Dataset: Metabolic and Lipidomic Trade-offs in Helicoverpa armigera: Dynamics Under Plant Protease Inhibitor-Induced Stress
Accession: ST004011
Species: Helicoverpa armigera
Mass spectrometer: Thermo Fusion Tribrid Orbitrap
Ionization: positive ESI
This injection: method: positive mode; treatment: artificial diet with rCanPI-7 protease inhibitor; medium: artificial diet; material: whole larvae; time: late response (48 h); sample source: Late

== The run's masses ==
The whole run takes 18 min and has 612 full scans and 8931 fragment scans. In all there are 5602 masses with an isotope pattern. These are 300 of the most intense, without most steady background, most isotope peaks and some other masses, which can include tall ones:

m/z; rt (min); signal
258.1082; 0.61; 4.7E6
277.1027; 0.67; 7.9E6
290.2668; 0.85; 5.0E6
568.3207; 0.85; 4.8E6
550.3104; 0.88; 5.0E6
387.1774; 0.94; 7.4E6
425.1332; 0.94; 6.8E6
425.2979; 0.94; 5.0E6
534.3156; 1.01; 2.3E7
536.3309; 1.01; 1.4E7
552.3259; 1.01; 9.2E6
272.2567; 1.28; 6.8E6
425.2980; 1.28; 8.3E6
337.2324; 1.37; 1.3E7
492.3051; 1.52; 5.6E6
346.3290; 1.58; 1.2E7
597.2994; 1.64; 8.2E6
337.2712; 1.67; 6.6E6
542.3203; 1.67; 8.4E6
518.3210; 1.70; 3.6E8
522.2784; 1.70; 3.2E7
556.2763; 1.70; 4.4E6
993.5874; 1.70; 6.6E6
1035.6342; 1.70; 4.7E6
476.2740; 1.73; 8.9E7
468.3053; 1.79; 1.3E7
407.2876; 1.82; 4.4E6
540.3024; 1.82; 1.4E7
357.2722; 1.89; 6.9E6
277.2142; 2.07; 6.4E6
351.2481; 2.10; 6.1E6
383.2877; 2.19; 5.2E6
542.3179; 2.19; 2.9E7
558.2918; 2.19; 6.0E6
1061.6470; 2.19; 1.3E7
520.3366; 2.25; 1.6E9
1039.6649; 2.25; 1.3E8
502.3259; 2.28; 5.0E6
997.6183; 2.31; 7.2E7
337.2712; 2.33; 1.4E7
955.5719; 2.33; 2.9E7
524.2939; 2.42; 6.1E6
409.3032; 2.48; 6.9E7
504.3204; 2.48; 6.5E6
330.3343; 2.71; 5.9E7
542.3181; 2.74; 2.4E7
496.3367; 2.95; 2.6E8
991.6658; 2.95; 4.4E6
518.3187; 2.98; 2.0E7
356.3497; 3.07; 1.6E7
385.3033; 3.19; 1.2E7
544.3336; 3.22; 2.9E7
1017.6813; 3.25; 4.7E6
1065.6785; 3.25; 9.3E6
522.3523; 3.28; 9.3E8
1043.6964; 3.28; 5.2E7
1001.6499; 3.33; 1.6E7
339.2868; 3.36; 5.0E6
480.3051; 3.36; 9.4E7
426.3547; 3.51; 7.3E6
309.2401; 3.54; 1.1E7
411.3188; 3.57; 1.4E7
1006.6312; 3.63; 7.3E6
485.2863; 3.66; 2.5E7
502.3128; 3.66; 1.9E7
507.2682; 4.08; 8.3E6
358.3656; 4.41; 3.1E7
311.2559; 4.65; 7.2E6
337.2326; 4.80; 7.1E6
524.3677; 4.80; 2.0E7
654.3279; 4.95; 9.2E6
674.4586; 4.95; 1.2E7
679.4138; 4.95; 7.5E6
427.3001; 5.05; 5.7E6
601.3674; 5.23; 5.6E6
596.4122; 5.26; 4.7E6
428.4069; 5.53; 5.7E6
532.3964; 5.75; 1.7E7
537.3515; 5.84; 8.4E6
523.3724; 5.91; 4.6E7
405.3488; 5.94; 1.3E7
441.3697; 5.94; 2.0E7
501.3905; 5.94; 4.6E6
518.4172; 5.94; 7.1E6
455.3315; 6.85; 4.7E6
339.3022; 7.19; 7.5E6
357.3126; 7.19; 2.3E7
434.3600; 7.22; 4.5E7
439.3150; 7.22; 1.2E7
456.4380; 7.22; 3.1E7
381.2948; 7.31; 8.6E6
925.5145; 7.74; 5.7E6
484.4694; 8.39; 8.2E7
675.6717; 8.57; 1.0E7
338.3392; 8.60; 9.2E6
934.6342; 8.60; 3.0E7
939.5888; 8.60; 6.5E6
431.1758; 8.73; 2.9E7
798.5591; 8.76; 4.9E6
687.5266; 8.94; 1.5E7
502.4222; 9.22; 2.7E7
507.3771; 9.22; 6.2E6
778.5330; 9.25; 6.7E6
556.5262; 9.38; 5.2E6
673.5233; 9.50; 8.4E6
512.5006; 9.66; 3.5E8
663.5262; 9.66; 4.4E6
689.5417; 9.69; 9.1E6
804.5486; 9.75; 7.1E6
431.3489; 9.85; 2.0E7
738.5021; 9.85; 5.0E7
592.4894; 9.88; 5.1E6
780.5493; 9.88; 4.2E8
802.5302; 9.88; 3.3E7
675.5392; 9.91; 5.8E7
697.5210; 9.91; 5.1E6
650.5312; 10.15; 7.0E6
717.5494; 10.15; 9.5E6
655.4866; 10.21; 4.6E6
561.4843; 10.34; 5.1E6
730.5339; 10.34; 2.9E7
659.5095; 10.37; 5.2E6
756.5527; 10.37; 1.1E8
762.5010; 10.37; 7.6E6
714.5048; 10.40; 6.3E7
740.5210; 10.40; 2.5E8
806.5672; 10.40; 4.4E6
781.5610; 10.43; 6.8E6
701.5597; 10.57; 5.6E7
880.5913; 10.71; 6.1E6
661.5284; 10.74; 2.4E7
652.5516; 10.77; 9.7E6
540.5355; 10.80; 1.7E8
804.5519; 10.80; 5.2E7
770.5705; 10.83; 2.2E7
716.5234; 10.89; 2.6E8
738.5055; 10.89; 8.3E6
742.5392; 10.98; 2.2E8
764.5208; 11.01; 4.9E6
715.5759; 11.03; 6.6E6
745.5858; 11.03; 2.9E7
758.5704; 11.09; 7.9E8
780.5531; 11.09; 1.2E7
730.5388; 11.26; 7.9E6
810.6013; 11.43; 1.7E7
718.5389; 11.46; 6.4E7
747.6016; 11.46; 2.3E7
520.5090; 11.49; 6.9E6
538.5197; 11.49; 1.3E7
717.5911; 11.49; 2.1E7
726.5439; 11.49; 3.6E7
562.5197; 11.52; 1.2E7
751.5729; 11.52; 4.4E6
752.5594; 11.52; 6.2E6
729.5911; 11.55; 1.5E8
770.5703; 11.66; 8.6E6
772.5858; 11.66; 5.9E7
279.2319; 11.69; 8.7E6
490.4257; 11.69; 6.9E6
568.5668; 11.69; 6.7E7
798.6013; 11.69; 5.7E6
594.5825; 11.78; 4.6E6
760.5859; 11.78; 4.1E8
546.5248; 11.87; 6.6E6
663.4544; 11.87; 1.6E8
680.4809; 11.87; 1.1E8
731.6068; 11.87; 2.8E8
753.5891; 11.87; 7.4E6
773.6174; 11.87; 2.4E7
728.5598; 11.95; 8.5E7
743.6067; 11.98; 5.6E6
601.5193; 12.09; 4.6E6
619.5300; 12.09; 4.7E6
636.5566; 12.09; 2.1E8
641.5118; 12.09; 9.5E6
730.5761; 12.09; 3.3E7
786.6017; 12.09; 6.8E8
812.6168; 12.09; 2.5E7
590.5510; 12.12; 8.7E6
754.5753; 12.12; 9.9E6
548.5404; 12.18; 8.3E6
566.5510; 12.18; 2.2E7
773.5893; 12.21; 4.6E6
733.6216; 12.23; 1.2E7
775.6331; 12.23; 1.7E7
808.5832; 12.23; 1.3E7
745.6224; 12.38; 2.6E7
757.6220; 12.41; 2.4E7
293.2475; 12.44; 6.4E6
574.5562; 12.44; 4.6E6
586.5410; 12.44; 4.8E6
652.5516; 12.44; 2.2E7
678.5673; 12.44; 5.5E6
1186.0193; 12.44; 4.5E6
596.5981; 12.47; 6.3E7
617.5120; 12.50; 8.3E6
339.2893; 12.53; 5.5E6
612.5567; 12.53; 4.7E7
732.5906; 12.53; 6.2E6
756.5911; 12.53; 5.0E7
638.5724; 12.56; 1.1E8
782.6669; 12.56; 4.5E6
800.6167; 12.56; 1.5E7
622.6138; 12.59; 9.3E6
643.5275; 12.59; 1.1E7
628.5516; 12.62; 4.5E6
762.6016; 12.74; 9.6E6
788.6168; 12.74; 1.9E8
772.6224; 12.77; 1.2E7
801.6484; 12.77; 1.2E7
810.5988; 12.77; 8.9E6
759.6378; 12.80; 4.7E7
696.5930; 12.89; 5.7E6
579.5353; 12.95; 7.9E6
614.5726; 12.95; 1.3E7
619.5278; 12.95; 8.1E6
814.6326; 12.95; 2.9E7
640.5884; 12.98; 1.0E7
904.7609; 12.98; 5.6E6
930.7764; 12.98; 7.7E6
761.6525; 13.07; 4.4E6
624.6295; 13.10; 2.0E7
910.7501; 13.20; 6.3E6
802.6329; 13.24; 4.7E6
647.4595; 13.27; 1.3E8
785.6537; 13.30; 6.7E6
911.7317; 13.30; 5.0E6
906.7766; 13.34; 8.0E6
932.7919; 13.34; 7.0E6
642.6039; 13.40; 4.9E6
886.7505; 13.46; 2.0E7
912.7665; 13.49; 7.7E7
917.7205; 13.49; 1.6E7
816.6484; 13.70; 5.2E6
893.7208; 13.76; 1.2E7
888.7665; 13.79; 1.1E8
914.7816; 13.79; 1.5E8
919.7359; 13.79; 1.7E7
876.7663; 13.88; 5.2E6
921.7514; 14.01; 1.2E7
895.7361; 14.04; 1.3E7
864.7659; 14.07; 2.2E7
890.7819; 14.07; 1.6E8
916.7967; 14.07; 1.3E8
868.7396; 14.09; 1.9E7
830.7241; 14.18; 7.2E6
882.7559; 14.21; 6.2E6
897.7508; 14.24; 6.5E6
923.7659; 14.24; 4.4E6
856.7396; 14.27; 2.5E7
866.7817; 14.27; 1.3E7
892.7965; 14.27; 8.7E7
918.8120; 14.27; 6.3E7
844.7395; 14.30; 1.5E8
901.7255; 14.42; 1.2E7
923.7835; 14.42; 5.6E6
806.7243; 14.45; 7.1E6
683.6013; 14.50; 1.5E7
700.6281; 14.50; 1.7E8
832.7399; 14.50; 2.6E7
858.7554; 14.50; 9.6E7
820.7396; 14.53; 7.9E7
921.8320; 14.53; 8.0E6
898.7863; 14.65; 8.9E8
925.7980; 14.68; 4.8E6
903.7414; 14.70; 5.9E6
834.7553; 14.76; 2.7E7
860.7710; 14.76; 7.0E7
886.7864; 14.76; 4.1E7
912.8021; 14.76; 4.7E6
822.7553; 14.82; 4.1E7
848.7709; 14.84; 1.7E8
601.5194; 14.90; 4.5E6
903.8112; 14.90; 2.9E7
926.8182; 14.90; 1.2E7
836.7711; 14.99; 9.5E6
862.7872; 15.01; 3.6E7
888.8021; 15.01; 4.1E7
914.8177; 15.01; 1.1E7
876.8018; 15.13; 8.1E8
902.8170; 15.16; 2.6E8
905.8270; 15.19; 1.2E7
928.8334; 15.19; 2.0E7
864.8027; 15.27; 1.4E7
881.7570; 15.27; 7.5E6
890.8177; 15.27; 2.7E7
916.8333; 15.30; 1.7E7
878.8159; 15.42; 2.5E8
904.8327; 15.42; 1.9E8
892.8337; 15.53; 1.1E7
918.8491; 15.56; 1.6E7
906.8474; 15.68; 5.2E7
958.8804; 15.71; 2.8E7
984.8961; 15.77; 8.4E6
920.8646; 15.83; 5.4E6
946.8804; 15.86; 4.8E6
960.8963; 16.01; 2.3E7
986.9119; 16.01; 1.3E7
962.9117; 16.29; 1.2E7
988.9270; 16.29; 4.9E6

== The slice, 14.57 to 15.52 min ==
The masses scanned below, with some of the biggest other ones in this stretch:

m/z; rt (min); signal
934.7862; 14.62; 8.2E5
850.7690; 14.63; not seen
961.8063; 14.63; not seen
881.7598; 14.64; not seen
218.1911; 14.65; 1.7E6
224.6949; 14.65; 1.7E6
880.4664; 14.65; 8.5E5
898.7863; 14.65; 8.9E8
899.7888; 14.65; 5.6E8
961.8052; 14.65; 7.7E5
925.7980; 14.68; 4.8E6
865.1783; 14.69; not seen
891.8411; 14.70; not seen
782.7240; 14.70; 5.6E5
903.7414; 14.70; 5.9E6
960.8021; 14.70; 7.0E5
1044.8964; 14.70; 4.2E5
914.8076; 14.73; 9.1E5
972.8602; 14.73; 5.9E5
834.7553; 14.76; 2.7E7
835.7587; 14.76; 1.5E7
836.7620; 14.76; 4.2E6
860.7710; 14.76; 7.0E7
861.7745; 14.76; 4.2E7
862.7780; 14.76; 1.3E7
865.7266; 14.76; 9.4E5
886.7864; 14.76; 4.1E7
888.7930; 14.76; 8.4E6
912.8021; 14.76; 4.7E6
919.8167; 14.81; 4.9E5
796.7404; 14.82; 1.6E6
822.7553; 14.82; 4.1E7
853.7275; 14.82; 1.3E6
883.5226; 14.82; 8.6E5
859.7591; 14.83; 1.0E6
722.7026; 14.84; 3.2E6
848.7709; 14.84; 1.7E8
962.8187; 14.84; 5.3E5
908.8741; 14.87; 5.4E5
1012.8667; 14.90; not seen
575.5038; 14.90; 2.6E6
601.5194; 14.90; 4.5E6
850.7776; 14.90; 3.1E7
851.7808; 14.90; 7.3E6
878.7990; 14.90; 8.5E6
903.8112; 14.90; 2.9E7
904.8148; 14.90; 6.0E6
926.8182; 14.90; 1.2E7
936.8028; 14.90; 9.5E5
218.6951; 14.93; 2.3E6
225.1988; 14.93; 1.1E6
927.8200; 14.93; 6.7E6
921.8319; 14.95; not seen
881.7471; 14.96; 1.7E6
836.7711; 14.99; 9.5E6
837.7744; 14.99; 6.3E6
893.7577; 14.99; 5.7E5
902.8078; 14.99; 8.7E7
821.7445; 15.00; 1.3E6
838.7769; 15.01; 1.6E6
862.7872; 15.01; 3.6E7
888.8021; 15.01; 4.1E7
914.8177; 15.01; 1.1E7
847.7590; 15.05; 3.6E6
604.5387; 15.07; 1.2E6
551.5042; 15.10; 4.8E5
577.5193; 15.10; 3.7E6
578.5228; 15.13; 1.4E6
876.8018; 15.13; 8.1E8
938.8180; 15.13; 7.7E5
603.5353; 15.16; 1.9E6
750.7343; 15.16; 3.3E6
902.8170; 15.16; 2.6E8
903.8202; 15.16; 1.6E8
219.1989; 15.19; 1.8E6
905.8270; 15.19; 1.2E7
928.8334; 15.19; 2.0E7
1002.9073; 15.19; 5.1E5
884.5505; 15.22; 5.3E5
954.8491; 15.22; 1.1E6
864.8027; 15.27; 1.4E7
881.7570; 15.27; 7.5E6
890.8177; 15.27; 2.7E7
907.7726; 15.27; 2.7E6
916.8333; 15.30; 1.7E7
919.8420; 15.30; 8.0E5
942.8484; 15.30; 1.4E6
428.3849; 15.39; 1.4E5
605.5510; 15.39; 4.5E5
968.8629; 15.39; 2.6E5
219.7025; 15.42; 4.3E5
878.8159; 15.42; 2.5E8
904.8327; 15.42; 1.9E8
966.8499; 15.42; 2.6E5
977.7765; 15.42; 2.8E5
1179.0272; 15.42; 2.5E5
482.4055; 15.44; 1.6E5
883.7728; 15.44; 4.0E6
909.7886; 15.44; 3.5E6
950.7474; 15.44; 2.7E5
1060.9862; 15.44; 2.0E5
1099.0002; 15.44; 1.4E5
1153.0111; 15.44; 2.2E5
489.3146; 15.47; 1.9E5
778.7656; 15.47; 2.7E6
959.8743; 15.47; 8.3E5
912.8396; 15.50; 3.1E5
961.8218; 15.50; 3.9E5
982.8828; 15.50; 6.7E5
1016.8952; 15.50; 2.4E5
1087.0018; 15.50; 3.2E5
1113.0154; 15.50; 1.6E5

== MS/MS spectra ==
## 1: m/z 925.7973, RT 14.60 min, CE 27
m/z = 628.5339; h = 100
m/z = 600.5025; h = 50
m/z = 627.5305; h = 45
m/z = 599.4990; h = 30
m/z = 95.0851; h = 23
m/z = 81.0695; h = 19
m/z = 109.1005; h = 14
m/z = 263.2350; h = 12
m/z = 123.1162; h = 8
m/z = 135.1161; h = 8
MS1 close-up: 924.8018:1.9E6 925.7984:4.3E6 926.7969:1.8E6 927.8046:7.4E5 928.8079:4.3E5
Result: Ion formula probably C59H106NO6+.

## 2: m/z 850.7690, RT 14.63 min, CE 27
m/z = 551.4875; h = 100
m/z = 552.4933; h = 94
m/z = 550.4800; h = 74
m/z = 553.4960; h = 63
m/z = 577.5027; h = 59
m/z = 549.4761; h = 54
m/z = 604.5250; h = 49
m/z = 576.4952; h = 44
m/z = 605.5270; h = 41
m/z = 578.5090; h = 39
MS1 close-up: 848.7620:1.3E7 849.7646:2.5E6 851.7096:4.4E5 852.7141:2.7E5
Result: Unknown.

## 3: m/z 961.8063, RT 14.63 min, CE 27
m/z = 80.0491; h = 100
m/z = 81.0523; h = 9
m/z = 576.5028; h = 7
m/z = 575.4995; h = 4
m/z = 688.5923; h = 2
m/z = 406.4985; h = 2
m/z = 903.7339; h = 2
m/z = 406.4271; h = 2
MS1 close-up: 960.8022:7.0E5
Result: Ion formula probably C62H106NO6+. The selected precursor is its M+1 isotope peak. Confidence 0.70.

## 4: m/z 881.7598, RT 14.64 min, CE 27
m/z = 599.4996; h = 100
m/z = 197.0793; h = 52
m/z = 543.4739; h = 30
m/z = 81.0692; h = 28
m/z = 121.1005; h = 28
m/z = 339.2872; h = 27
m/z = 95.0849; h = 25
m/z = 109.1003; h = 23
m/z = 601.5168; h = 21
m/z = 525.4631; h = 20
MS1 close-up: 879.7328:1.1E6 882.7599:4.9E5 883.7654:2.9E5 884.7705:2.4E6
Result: C57H101O6+; most likely C57H100O6 as [M+H]+. No structure assigned. Confidence 0.76.
Peaks:
601.5168 C39H69O4+
599.4996 C39H67O4+
543.4739 C36H63O3+
525.4631 C36H61O2+
339.2872 C21H39O3+
197.0793 C10H13O4+
121.1005 C9H13+
109.1003 C8H13+
95.0849 C7H11+
81.0692 C6H9+

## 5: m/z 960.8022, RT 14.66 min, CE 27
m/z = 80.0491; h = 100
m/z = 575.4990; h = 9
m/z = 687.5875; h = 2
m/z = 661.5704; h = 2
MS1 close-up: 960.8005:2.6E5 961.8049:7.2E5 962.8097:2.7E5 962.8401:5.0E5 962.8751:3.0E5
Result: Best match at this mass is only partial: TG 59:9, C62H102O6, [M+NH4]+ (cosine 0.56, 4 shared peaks).

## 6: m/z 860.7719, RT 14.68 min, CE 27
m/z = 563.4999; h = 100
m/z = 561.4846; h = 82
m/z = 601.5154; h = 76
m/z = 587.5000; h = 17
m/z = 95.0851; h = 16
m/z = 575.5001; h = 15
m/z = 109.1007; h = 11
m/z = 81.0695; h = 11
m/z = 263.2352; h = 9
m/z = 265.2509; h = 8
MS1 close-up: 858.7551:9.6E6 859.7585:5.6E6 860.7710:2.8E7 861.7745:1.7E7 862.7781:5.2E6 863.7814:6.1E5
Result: Level 3: TG 51:3 | C54H98O6 | [M+NH4]+.
Peaks:
601.5154 C39H69O4+
587.5000 C38H67O4+
575.5001 C37H67O4+
563.4999 C36H67O4+
561.4846 C36H65O4+
265.2509 C18H33O+
263.2352 C18H31O+
109.1007 C8H13+
95.0851 C7H11+
81.0695 C6H9+

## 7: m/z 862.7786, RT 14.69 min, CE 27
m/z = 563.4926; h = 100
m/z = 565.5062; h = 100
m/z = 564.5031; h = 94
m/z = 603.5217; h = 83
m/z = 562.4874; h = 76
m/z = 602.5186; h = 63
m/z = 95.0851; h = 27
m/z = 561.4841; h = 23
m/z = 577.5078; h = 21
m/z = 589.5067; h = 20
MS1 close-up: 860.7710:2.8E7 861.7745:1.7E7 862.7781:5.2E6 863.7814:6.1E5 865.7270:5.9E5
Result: Ion formula probably C54H102NO6+. The selected precursor is its M+2 isotope peak. Confidence 0.85.

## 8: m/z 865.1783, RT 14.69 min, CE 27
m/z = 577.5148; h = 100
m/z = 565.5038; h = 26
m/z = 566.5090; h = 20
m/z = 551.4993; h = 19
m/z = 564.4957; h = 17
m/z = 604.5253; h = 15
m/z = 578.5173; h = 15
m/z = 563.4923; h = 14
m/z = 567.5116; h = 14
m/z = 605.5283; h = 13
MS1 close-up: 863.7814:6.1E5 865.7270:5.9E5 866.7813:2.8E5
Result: No annotation.

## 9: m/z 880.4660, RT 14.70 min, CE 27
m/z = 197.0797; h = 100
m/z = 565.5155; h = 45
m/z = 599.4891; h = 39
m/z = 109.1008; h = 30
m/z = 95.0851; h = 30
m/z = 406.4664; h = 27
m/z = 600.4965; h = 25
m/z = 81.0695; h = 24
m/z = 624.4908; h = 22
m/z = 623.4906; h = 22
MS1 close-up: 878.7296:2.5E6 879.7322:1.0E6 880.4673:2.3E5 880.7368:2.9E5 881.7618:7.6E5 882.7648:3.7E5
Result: Low-mass fragments fit 109.1008 C8H13+, 95.0851 C7H11+, 81.0695 C6H9+. The spectrum may be mixed.

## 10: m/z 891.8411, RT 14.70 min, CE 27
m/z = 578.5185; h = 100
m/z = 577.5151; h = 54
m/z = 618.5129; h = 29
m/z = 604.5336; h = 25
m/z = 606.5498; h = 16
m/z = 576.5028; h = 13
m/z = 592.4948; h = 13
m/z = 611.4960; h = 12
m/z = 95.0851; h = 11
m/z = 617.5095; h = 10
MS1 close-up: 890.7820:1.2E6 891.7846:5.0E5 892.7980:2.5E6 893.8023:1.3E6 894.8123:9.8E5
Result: Ion formula probably C57H111O6+.
Peaks:
577.5151 C37H69O4+
95.0851 C7H11+

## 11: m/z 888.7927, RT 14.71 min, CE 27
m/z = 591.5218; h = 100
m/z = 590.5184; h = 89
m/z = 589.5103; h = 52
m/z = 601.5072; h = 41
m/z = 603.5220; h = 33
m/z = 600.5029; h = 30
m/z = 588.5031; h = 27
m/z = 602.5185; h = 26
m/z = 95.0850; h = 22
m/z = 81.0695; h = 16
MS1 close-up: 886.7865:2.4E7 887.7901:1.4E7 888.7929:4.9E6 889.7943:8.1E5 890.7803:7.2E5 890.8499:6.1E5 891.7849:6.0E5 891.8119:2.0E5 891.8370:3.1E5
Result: Ion formula probably C56H104NO6+. The selected precursor is its M+2 isotope peak. Confidence 0.88.

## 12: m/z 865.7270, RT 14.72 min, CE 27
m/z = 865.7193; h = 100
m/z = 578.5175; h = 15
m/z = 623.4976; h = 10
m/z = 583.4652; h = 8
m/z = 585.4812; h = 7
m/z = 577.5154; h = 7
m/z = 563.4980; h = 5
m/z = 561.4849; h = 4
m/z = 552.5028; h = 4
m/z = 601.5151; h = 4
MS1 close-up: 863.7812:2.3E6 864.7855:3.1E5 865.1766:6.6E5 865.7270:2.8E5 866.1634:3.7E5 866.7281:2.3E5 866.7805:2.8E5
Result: Appears at about the same time as scan 6, and together they fit one molecule, C54H98O6, as [M+NH4]+ there and [M+Na]+ here. The ion is then C54H98NaO6+.
Peaks:
865.7193 precursor
623.4976 C39H68NaO4+

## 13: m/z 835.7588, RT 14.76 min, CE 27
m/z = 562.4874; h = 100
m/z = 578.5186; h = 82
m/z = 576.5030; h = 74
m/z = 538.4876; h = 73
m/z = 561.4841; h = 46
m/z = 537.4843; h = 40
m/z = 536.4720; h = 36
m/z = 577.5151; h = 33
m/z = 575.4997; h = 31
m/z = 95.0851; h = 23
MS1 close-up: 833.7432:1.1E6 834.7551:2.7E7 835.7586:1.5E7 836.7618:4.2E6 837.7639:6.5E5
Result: Ion formula probably C52H100NO6+.

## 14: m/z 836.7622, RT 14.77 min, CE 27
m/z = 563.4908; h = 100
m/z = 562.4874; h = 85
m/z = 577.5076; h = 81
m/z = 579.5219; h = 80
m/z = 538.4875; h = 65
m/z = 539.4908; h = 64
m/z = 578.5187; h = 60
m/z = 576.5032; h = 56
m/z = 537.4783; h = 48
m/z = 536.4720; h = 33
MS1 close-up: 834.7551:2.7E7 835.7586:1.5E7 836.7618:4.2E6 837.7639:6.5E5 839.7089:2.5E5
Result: Ion formula probably C52H100NO6+. The selected precursor is its M+2 isotope peak. Confidence 0.83.

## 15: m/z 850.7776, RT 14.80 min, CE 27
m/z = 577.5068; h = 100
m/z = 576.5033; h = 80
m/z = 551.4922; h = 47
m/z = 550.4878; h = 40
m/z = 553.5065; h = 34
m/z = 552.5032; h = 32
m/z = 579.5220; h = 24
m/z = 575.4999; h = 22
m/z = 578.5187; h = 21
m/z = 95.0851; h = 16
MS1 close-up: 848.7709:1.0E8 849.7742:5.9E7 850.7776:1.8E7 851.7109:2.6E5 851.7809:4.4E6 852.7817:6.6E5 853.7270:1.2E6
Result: The ion is C53H102NO6+. Confidence 0.93. Likely class: Glycerolipids. The selected precursor is its M+2 isotope peak.

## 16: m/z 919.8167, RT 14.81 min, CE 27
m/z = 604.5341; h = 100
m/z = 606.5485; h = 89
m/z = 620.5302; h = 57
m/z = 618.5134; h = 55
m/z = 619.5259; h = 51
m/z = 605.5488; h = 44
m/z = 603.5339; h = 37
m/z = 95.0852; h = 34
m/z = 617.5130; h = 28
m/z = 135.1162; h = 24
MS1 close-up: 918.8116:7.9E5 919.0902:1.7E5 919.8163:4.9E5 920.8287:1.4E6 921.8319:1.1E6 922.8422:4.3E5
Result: Ion formula probably C57H108NO7+.

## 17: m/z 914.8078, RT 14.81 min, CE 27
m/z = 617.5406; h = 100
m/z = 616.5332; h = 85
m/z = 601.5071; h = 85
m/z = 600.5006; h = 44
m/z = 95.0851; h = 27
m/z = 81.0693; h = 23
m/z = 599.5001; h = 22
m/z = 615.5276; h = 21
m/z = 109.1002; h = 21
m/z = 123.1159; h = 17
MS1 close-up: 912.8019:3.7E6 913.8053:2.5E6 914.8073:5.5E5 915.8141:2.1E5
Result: The ion is C58H108NO6+. A better scan would help confirm this. Confidence 0.95.
Peaks:
617.5406 C40H73O4+
615.5276 C40H71O4+
600.5006 C38H66NO4+
599.5001 C39H67O4+
123.1159 C9H15+
109.1002 C8H13+
95.0851 C7H11+
81.0693 C6H9+

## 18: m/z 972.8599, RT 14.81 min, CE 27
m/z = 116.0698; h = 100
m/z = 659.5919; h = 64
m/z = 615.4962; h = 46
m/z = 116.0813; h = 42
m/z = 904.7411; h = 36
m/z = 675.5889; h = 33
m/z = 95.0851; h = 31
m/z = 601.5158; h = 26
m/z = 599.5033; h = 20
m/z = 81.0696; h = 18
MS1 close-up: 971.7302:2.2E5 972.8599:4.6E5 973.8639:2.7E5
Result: The ion is C61H114NO7+. Confidence 0.91. Likely class: Glycerolipids. A better scan would help confirm this.
Peaks:
675.5889 C43H79O5+
659.5919 C43H79O4+
615.4962 C39H67O5+
601.5158 C39H69O4+
599.5033 C39H67O4+
95.0851 C7H11+
81.0696 C6H9+

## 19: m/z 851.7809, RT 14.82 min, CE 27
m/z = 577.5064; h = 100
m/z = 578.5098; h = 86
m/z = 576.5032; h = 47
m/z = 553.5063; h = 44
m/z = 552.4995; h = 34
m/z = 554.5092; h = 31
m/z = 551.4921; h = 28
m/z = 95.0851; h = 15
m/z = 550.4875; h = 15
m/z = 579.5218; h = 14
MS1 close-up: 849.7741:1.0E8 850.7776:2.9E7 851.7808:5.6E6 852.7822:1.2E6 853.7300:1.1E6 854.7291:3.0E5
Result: Ion formula probably C52H103N2O6+. This ion alone may not settle the call. Confidence 0.74.
Peaks:
578.5098 C36H68NO4+
577.5064 C32H69N2O6+
554.5092 C34H68NO4+
552.4995 C34H66NO4+
95.0851 C7H11+

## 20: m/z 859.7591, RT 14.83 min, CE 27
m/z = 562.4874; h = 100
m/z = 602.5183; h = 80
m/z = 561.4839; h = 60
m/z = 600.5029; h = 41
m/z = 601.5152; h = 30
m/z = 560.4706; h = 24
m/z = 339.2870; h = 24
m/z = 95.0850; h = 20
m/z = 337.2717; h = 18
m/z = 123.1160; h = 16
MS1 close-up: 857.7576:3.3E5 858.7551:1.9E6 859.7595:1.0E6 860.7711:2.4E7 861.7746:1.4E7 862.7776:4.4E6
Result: Ion formula probably C54H100NO6+.

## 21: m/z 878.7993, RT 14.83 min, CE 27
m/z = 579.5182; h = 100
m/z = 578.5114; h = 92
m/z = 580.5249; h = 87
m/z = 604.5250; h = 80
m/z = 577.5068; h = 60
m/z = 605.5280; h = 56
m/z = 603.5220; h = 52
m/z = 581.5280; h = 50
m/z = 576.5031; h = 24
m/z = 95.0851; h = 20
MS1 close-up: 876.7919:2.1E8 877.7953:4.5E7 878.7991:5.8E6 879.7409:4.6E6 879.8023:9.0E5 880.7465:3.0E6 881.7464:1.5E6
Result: Low-mass fragments fit 95.0851 C7H11+.

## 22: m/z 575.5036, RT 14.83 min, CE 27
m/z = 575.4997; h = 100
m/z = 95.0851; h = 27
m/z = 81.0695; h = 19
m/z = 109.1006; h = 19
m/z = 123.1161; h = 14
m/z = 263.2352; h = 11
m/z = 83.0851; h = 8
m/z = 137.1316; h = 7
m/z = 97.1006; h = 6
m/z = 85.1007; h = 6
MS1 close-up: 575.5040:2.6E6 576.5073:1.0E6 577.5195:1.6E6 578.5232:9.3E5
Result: C37H67O4+; most likely C37H68O5 as [M+H-H2O]+. No structure assigned. A better scan would help confirm this. Confidence 0.89.
Peaks:
575.4997 precursor
263.2352 C18H31O+
137.1316 C10H17+
123.1161 C9H15+
109.1006 C8H13+
97.1006 C7H13+
95.0851 C7H11+
85.1007 C6H13+
83.0851 C6H11+
81.0695 C6H9+

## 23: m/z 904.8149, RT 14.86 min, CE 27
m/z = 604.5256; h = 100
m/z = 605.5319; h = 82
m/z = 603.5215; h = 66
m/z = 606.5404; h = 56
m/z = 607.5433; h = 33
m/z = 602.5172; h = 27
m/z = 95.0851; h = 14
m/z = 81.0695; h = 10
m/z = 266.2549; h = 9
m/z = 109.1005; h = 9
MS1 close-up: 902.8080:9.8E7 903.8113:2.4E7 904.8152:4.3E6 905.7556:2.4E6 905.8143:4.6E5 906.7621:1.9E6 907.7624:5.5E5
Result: Ion formula probably C57H108NO6+. The selected precursor is its M+2 isotope peak. Confidence 0.87.

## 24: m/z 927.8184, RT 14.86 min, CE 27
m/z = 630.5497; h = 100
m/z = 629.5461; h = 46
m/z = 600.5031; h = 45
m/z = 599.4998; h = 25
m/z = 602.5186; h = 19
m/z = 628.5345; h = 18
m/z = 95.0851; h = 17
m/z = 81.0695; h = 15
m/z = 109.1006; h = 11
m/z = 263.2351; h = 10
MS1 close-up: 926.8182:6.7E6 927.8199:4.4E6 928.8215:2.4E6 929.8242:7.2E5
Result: Ion formula probably C59H108NO6+.

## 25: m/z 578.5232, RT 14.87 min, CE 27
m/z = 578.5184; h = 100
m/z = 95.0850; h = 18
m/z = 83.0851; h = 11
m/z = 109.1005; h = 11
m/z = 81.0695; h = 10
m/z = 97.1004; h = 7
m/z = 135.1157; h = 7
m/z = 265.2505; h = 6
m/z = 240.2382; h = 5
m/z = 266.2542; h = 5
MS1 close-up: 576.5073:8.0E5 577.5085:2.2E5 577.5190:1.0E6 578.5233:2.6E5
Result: Low-mass fragments fit 97.1004 C7H13+, 83.0851 C6H11+, 81.0695 C6H9+.

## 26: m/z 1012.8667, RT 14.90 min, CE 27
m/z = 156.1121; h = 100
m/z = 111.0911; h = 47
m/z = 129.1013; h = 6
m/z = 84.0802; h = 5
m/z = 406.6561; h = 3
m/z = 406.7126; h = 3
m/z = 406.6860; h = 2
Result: Low-mass fragments fit 111.0911 C6H11N2+, 84.0802 C5H10N+.

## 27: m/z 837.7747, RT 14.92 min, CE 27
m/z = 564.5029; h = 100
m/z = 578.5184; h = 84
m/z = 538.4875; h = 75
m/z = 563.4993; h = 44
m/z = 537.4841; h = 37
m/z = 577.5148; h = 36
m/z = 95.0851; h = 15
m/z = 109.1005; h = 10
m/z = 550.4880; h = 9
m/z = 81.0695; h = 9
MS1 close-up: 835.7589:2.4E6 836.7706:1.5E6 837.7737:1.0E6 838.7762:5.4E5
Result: Low-mass fragments fit 95.0851 C7H11+, 81.0695 C6H9+.

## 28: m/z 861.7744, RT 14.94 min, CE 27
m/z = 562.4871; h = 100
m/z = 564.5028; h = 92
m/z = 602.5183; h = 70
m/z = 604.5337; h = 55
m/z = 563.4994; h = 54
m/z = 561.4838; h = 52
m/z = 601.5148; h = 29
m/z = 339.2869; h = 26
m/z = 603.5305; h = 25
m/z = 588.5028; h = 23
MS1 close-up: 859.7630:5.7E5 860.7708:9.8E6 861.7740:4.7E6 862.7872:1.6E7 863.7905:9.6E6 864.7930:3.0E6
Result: Ion formula probably C54H102NO6+.

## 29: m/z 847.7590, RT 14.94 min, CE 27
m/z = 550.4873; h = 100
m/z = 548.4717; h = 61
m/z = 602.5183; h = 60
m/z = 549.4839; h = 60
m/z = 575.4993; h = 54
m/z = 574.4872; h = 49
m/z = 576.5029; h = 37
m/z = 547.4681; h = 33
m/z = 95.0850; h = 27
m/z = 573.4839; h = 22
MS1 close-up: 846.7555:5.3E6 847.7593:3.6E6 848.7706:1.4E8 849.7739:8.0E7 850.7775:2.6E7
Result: Not annotated.

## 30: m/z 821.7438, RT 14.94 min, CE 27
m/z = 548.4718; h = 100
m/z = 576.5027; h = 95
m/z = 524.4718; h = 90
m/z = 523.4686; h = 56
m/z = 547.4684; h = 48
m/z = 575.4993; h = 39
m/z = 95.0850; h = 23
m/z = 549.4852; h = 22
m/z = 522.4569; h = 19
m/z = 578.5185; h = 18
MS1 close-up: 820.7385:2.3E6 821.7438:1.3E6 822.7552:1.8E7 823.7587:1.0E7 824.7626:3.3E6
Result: Ion formula probably C51H98NO6+.

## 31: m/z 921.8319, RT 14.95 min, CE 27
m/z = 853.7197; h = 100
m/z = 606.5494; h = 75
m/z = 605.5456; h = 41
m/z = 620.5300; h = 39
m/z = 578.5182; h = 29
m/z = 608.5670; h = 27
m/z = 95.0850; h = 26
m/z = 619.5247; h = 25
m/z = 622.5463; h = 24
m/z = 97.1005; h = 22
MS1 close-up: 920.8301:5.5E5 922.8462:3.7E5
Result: The ion is C57H110NO7+. The selected precursor is its M+1 isotope peak. Confidence 0.96.

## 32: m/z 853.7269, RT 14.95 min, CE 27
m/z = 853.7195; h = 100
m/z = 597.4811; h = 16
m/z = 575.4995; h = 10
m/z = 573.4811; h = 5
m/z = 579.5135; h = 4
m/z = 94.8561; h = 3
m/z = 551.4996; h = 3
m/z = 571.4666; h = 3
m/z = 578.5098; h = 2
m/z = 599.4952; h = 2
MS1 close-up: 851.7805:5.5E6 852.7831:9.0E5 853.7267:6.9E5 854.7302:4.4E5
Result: C53H98NaO6+; most likely C53H98O6 as [M+Na]+. No structure assigned. Confidence 0.89. Likely class: Glycerolipids.
Peaks:
853.7195 precursor
597.4811 C37H66NaO4+
579.5135 C38H68NaO2+

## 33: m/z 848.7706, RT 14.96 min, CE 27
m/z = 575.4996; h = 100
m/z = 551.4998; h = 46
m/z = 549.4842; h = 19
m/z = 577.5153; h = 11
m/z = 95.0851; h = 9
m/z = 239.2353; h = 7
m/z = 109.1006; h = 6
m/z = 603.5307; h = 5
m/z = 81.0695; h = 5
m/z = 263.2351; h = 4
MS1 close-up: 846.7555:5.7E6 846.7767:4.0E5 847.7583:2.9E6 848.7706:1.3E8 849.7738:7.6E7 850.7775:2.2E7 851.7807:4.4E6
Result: Elutes with scan 32, and together they fit one molecule, C53H98O6, as [M+Na]+ there and [M+NH4]+ here. Lipid: TG 50:2 (C53H98O6, [M+NH4]+).
Peaks:
603.5307 C39H71O4+
577.5153 C37H69O4+
575.4996 C37H67O4+
551.4998 C35H67O4+
549.4842 C35H65O4+
263.2351 C18H31O+
239.2353 C16H31O+
109.1006 C8H13+
95.0851 C7H11+
81.0695 C6H9+

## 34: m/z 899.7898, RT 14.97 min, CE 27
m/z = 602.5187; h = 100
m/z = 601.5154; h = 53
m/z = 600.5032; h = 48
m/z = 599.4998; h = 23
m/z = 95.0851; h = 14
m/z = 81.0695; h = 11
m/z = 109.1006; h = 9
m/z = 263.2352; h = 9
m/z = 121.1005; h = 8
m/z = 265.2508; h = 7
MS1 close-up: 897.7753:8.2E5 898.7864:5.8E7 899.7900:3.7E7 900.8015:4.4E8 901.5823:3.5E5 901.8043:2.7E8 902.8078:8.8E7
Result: Ion formula probably C57H104NO6+.

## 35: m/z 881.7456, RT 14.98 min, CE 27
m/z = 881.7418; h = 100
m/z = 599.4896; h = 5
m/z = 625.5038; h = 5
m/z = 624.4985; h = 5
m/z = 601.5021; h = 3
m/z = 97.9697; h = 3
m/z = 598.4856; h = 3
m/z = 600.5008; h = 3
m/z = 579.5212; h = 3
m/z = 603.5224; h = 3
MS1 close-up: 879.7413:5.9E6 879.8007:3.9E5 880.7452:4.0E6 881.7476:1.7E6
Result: The ion is C55H100NaO6+. The selected precursor is its M+2 isotope peak.

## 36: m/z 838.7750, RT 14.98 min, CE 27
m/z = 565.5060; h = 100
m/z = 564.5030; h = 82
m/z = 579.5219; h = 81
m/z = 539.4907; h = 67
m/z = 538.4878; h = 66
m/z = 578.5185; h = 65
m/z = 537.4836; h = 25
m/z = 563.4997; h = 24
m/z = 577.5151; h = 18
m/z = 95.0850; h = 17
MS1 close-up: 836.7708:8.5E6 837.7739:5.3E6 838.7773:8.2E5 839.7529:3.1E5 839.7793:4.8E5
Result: Ion formula probably C52H102NO6+. The selected precursor is its M+2 isotope peak. Confidence 0.82.

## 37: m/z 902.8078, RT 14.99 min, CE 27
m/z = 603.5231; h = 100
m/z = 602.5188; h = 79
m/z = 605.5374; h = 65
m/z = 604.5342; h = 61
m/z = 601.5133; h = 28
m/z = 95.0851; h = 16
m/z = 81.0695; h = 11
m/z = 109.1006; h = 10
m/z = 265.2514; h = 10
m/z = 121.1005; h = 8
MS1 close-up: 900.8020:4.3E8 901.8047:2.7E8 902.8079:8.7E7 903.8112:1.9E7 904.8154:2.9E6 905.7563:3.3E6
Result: Ion formula probably C57H108NO6+. This ion alone may not settle the call. Confidence 0.73.
Peaks:
601.5133 C39H69O4+
265.2514 C18H33O+
121.1005 C9H13+
109.1006 C8H13+
95.0851 C7H11+
81.0695 C6H9+

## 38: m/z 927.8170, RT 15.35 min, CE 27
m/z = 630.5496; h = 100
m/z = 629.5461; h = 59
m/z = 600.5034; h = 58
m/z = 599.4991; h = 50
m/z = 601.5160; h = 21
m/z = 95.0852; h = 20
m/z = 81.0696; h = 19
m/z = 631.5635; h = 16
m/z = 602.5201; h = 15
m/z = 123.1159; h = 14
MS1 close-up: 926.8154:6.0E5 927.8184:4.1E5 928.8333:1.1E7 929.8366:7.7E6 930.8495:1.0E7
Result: Ion formula probably C59H108NO6+.

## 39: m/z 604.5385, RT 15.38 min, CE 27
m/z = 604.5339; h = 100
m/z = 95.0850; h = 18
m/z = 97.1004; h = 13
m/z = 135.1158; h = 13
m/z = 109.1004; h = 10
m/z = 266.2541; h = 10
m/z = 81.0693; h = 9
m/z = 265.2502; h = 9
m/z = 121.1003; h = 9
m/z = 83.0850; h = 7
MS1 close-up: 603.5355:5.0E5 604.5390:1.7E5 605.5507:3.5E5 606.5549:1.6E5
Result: Ion formula probably C39H71O4+.

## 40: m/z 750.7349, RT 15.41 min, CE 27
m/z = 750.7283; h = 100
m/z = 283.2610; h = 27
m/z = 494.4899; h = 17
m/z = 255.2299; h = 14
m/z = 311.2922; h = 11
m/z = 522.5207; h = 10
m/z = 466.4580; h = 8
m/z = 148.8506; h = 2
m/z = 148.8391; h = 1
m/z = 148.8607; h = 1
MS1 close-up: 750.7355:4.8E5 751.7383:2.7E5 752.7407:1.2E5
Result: Ion formula probably C48H96NO4+. Confidence 0.53.
Peaks:
750.7283 precursor
522.5207 C34H68NO2+
494.4899 C32H64NO2+
466.4580 C30H60NO2+
311.2922 C20H39O2+
283.2610 C18H35O2+
255.2299 C16H31O2+

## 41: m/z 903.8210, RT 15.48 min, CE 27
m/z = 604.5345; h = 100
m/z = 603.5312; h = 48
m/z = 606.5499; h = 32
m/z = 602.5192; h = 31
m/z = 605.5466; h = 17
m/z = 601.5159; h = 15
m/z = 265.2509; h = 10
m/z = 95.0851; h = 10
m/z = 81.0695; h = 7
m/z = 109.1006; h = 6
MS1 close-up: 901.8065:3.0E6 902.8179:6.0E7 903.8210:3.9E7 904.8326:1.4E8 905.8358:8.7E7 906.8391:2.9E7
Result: Low-mass fragments fit 109.1006 C8H13+, 95.0851 C7H11+, 81.0695 C6H9+.

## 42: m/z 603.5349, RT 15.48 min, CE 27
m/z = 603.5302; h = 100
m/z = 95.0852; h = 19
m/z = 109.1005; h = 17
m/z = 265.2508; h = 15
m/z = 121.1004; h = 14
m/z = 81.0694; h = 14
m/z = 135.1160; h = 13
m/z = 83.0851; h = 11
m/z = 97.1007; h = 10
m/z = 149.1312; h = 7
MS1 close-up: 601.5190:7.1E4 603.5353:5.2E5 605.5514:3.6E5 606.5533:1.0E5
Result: The ion is C39H71O4+. Confidence 0.98. Likely class: Glycerolipids. A better scan would help confirm this.
Peaks:
603.5302 precursor
265.2508 C18H33O+
149.1312 C11H17+
135.1160 C10H15+
121.1004 C9H13+
109.1005 C8H13+
97.1007 C7H13+
95.0852 C7H11+
83.0851 C6H11+
81.0694 C6H9+

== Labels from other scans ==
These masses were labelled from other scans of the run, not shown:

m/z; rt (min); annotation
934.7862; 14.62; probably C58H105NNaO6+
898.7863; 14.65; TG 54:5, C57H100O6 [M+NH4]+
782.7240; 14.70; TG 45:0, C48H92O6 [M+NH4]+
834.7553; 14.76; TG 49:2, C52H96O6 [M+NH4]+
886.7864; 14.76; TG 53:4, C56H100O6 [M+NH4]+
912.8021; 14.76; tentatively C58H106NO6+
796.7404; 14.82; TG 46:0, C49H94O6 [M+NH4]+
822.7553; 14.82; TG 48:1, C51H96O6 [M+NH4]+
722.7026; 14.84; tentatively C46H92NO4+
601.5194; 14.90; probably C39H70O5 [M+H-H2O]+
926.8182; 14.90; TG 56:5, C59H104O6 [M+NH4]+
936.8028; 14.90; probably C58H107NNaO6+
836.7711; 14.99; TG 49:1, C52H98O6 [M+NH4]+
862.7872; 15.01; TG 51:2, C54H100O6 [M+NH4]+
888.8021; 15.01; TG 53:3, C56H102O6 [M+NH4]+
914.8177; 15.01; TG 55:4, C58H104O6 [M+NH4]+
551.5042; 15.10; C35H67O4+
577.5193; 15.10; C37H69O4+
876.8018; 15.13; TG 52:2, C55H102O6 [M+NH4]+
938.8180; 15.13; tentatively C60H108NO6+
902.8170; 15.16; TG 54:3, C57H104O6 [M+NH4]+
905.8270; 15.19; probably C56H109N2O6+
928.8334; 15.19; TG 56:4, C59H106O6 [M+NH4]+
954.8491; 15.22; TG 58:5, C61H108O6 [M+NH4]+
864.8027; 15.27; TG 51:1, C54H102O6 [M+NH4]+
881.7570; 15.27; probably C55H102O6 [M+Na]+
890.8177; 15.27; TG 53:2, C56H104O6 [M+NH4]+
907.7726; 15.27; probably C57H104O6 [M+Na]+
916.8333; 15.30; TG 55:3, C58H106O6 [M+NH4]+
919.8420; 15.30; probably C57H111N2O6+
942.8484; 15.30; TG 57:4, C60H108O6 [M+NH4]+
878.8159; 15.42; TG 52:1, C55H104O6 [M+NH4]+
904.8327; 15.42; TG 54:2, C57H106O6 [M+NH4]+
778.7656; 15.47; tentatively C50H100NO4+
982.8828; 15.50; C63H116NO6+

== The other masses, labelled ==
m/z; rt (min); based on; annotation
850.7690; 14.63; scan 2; unassigned
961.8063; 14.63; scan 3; perhaps an isotope peak of C62H106NO6+ (not in the survey scan, so doubtful)
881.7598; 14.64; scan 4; probably C57H100O6 [M+H]+ (not in the survey scan, so doubtful)
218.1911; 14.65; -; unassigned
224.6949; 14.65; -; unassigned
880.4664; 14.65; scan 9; unassigned
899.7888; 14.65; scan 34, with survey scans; probably an isotope peak of 898.7863
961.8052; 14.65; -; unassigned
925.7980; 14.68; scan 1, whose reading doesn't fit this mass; unassigned
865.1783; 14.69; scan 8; unassigned
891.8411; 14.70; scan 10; tentatively C57H111O6+ (not in the survey scan, so doubtful)
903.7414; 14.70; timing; probably [M+Na]+ of the molecule that gives 898.7863 (TG 54:5)
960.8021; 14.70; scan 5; unassigned
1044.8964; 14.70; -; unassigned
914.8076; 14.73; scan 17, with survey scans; probably an isotope peak of 912.8021, and not the ion that its scan alone suggests
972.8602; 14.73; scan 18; probably C61H114NO7+
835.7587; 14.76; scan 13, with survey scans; probably an isotope peak of 834.7553
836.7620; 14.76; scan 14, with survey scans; probably an isotope peak of 834.7553
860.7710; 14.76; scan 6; TG 51:3, C54H98O6 [M+NH4]+
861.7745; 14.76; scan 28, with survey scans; probably an isotope peak of 860.7710
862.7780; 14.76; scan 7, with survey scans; probably an isotope peak of 860.7710
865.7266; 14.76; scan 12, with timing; probably [M+Na]+ of the molecule that gives 860.7710 (TG 51:3)
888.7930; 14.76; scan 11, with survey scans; probably an isotope peak of 886.7864
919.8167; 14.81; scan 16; perhaps an isotope peak of C57H108NO7+
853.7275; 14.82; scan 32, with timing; probably [M+Na]+ of the molecule that gives 848.7709 (TG 50:2)
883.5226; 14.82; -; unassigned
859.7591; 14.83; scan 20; perhaps an isotope peak of C54H100NO6+
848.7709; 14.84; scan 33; TG 50:2, C53H98O6 [M+NH4]+
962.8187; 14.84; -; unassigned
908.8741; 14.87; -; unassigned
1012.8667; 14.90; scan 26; unassigned
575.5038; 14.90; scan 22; probably C37H68O5 [M+H-H2O]+
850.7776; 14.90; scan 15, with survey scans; probably an isotope peak of 848.7709
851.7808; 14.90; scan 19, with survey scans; probably an isotope peak of 848.7709, and not the ion that its scan alone suggests
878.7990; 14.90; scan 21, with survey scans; probably an isotope peak of 874.7867
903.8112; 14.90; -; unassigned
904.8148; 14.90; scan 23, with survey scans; probably an isotope peak of 903.8112
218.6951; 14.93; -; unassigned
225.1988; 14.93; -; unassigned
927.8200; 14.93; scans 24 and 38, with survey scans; probably an isotope peak of 926.8182
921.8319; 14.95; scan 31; perhaps an isotope peak of C57H110NO7+ (not in the survey scan, so doubtful)
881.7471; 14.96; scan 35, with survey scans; probably an isotope peak of 879.7413
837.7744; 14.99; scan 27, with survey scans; probably an isotope peak of 836.7711
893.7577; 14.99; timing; probably [M+Na]+ of the molecule that gives 888.8021 (TG 53:3)
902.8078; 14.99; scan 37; tentatively C57H108NO6+
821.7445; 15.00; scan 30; perhaps an isotope peak of C51H98NO6+
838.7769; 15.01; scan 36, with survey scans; probably an isotope peak of 836.7711
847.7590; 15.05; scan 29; unassigned
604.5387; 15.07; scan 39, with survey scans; probably an isotope peak of 603.5353
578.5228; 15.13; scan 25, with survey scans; probably an isotope peak of 577.5193
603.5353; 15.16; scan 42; probably C39H71O4+
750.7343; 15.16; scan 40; tentatively C48H96NO4+
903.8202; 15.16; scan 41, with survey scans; probably an isotope peak of 902.8170
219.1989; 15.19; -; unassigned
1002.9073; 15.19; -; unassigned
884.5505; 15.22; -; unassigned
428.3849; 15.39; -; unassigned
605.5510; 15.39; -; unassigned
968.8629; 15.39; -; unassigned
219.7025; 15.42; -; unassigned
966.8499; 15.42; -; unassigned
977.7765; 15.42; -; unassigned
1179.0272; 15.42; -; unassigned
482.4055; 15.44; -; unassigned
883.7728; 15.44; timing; probably [M+Na]+ of the molecule that gives 878.8159 (TG 52:1)
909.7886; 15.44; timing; probably [M+Na]+ of the molecule that gives 904.8327 (TG 54:2)
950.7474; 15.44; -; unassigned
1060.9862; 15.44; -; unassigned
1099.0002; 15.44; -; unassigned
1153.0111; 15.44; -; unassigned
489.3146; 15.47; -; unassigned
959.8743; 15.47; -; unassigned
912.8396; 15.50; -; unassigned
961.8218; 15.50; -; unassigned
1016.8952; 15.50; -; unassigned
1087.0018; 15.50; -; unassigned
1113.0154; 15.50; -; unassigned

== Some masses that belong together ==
- At 14.65 min, 2 masses probably come from one molecule, TG 54:5 (C57H100O6): 898.7863 [M+NH4]+ and 903.7414 [M+Na]+.
- At 14.76 min, 2 masses probably come from one molecule, TG 51:3 (C54H98O6): 860.7710 [M+NH4]+ and 865.7266 [M+Na]+.
- At 14.84 min, 2 masses probably come from one molecule, TG 50:2 (C53H98O6): 848.7709 [M+NH4]+ and 853.7275 [M+Na]+.
- At 15.01 min, 2 masses probably come from one molecule, TG 53:3 (C56H102O6): 888.8021 [M+NH4]+ and 893.7577 [M+Na]+.
- At 15.42 min, 2 masses probably come from one molecule, TG 52:1 (C55H104O6): 878.8159 [M+NH4]+ and 883.7728 [M+Na]+.
- At 15.42 min, 2 masses probably come from one molecule, TG 54:2 (C57H106O6): 904.8327 [M+NH4]+ and 909.7886 [M+Na]+.